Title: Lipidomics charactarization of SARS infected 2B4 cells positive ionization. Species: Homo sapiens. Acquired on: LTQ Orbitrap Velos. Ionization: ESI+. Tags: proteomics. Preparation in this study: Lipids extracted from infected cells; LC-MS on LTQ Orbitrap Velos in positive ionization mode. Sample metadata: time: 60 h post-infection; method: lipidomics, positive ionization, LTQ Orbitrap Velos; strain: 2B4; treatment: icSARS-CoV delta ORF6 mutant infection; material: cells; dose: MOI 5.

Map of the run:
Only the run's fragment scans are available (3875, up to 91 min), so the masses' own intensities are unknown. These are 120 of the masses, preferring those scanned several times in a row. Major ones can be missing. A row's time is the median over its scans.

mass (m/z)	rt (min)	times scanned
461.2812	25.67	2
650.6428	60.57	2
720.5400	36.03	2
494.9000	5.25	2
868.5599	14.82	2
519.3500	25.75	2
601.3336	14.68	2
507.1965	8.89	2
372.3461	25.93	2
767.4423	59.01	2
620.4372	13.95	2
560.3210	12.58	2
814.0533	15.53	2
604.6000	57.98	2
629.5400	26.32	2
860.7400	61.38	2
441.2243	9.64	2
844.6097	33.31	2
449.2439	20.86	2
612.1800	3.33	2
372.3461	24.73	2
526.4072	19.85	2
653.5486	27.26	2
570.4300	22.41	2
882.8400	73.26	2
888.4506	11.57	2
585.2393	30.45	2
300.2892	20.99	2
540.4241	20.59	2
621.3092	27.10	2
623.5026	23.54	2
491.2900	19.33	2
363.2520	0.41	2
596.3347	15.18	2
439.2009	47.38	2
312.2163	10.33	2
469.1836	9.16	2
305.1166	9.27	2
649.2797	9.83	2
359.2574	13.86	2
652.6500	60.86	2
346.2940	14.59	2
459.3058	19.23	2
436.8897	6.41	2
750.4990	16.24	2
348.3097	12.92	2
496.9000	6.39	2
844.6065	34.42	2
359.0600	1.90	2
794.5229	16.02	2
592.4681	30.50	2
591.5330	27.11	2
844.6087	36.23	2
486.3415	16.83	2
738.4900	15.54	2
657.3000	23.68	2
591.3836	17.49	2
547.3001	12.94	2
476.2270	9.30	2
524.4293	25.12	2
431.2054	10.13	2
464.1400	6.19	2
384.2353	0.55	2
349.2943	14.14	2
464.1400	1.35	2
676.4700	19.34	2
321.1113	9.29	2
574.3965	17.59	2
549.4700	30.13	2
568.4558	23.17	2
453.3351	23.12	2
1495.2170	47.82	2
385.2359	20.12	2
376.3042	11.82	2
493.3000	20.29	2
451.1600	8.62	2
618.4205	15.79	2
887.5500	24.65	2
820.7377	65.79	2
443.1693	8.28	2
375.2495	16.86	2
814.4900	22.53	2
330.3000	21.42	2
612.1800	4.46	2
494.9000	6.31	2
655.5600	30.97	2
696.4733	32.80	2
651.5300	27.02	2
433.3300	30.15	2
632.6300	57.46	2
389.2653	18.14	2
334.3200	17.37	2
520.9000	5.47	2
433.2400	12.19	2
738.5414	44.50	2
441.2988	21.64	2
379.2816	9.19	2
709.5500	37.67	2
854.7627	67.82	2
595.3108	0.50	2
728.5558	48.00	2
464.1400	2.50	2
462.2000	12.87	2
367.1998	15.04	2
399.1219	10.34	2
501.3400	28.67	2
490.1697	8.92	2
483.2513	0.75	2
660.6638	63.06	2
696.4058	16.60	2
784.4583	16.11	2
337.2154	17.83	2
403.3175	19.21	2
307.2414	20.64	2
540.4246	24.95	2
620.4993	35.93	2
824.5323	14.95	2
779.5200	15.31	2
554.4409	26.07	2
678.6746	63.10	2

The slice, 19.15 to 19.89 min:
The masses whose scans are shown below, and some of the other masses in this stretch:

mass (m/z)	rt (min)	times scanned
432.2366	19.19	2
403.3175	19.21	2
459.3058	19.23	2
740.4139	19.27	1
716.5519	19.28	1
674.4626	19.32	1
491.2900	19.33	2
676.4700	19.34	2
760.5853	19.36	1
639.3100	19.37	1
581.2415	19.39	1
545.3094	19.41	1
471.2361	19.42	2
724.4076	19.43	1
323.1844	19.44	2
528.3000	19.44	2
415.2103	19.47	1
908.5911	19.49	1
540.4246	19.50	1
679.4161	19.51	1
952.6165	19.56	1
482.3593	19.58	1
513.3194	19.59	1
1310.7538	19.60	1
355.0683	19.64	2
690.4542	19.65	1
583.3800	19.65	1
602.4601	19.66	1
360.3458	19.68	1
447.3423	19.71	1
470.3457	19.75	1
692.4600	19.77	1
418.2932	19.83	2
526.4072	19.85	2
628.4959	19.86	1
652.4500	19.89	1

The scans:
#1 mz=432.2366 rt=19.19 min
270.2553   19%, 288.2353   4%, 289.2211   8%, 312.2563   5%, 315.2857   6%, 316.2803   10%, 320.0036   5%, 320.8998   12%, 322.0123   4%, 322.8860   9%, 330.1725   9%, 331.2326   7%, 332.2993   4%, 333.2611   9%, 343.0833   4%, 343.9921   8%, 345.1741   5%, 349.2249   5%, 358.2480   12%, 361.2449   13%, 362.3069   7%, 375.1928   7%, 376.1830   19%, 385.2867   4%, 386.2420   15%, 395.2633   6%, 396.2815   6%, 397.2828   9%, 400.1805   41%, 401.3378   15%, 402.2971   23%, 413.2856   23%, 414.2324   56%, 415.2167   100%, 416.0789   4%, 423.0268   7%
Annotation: Tentative composition C24H34NO6+. A better scan would help confirm this. Some main peaks are unassigned, so the spectrum may be mixed.

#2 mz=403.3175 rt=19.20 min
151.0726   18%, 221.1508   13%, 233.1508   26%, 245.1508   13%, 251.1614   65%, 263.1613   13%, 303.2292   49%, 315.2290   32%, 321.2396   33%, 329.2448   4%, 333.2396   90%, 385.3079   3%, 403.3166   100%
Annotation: No annotation.

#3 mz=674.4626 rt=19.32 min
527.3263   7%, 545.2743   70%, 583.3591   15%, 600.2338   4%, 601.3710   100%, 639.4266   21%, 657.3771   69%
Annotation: Tentative composition C39H64NO8+. A better scan would help confirm this. Some main peaks are unassigned, so the spectrum may be mixed.

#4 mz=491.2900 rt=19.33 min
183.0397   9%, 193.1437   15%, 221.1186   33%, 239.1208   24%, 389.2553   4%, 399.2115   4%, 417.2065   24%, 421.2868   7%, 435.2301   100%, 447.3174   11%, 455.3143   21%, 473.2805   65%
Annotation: Ranked ion formulas (unconfirmed): C27H43N2O4S+, score 0.22. Mass differences fit H2O to 473.2805, HCl to 455.3143, C4H8 to 435.2301.

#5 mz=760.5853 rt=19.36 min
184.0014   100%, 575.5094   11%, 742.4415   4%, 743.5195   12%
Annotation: Likely the lipid PC 34:1 (C42H82NO8P, [M+H]+). Estimated probability 0.70.
Assigned peaks: 184.0014 C3H7NO6P+

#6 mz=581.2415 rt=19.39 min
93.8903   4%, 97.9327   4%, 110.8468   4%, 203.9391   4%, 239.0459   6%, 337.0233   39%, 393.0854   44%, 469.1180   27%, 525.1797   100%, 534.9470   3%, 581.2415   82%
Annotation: Ranked ion formulas (unconfirmed): C25H41O15+, score 0.48. Mass differences fit C4H8 to 525.1797.

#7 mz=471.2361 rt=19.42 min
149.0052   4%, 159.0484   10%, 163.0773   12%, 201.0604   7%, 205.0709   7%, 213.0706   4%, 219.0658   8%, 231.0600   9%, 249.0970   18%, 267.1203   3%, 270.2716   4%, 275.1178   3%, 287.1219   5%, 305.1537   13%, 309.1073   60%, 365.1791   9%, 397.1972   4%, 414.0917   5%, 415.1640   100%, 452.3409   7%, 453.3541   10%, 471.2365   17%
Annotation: Composition C27H35O7+; not identified further. A better scan would help confirm this. Some main peaks are unassigned, so the spectrum may be mixed.

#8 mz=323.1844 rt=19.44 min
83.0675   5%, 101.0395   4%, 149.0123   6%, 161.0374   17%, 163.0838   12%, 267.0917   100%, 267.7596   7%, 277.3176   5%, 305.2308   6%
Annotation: Tentative composition C18H27O5+. A better scan would help confirm this. Some main peaks are unassigned, so the spectrum may be mixed.

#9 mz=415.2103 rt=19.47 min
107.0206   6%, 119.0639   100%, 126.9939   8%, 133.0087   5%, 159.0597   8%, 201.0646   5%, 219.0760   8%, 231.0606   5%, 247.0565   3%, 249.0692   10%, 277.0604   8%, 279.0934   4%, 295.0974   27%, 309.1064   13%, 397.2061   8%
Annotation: Composition C24H31O6+; not identified further. A better scan would help confirm this. Some main peaks are unassigned, so the spectrum may be mixed.

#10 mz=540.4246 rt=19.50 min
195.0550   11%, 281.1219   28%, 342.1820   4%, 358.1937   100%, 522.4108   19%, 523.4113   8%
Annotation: Tentative composition C31H58NO6+. Some main peaks are unassigned, so the spectrum may be mixed.

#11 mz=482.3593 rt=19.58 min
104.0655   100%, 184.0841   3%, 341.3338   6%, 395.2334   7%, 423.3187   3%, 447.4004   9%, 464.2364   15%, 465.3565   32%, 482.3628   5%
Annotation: Composition C24H53NO6P+; not identified further. A better scan would help confirm this. Some main peaks are unassigned, so the spectrum may be mixed.

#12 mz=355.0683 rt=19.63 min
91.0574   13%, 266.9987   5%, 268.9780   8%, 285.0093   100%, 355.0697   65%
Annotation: Likely siloxane background ion. Estimated probability 0.95.

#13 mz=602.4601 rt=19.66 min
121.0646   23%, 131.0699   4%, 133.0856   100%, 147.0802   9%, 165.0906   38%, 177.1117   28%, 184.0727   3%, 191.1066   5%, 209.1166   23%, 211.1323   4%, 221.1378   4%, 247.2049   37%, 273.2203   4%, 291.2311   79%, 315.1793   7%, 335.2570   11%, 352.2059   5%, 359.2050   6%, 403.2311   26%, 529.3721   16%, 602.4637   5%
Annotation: C33H64NO8+; most likely C33H60O8 as [M+NH4]+. No structure assigned. Estimated probability 0.94. Likely class: Phenol ethers.
Assigned peaks: 602.4637 C33H64NO8+ precursor | 529.3721 C29H53O8+ | 403.2311 C20H35O8+ | 359.2050 C18H31O7+ | 315.1793 C16H27O6+ | 291.2311 C19H31O2+ | 247.2049 C17H27O+ | 209.1166 C12H17O3+ | 191.1066 C12H15O2+ | 165.0906 C10H13O2+ | 147.0802 C10H11O+ | 131.0699 C6H11O3+ | 121.0646 C8H9O+

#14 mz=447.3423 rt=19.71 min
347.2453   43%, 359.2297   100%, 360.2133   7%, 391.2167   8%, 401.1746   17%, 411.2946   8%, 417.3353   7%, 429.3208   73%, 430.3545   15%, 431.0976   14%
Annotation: Tentative composition C26H48NaO4+. A better scan would help confirm this. Some main peaks are unassigned, so the spectrum may be mixed.

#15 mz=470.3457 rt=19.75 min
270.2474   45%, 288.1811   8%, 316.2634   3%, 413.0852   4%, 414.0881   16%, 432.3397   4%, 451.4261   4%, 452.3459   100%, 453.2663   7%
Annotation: Tentative composition C26H48NO6+. Some main peaks are unassigned, so the spectrum may be mixed.

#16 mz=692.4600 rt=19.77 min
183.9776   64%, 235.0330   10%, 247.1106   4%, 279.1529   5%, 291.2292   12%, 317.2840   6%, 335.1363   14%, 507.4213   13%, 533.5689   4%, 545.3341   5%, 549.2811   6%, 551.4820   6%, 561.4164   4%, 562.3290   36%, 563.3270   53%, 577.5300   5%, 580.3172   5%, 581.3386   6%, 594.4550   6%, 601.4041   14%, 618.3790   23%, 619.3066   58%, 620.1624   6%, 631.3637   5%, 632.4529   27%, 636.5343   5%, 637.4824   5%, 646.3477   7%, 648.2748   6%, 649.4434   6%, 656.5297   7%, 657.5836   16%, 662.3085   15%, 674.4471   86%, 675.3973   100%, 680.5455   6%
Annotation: Tentative composition C41H62N3O6+. A better scan would help confirm this.

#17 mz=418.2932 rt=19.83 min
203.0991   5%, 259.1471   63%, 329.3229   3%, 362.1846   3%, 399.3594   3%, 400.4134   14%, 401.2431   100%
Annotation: Tentative composition C25H40NO4+. A better scan would help confirm this. Some main peaks are unassigned, so the spectrum may be mixed.

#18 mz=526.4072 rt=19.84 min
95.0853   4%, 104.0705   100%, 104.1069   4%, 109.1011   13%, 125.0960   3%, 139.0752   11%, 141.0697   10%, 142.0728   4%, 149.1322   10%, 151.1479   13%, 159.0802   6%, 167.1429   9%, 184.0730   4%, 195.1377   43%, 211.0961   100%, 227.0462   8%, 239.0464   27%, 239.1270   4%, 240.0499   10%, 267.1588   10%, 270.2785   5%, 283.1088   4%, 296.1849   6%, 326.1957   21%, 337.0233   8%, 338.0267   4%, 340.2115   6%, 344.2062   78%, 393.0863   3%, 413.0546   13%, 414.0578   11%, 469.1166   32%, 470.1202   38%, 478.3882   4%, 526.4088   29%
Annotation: Ranked ion formulas (unconfirmed): C30H56NO6+, score 0.10. By mass alone: 151.1479 C11H19+, 149.1322 C11H17+, 141.0697 C11H9+, 109.1011 C8H13+, 104.0705 C4H10NO2+.

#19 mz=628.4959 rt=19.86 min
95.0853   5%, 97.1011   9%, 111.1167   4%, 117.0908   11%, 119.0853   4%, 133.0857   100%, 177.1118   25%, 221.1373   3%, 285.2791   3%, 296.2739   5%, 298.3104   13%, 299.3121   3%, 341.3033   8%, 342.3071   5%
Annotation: C32H70NO10+; most likely C32H66O10 as [M+NH4]+. No structure assigned. Estimated probability 0.97.
Assigned peaks: 341.3033 C21H41O3+ | 298.3104 C19H40NO+ | 177.1118 C8H17O4+ | 133.0857 C6H13O3+ | 119.0853 C9H11+ | 117.0908 C6H13O2+ | 111.1167 C8H15+ | 97.1011 C7H13+ | 95.0853 C7H11+
Possible structures for C32H66O10 [M+NH4]+ (probability): 0.43 CCCCCCCCCCCCCCOCCOCCOCCOCCOCCOCCOCCOCCOCCO | 0.57 something else

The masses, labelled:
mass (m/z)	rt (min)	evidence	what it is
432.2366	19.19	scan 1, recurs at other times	tentatively C24H34NO6+ (the spectrum may be mixed) (perhaps background, or a peak's tail)
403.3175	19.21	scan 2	unlabelled
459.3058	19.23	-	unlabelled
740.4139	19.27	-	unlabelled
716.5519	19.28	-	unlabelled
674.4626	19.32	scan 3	tentatively C39H64NO8+ (the spectrum may be mixed)
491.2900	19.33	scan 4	unlabelled
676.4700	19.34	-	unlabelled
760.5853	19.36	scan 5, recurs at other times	likely PC 34:1, C42H82NO8P [M+H]+ (perhaps background, or a peak's tail)
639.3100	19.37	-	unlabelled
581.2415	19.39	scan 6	unlabelled
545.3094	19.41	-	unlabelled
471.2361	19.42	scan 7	probably C27H35O7+ (the spectrum may be mixed)
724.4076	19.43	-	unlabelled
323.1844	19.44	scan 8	tentatively C18H27O5+ (the spectrum may be mixed)
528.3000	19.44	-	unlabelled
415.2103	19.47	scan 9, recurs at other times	probably C24H31O6+ (the spectrum may be mixed) (perhaps background, or a peak's tail)
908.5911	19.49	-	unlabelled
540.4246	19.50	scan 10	tentatively C31H58NO6+ (the spectrum may be mixed)
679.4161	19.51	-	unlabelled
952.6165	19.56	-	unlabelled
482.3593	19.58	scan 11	probably C24H53NO6P+ (the spectrum may be mixed)
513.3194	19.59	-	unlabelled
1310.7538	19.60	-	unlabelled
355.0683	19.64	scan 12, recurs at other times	probably a siloxane background ion (perhaps background, or a peak's tail)
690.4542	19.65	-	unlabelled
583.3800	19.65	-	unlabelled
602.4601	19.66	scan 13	probably C33H60O8 [M+NH4]+
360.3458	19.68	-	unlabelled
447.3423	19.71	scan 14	tentatively C26H48NaO4+ (the spectrum may be mixed)
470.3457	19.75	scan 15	tentatively C26H48NO6+ (the spectrum may be mixed)
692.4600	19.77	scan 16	tentatively C41H62N3O6+
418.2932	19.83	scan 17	tentatively C25H40NO4+ (the spectrum may be mixed)
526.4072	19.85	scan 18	unlabelled
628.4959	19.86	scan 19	probably C32H66O10 [M+NH4]+
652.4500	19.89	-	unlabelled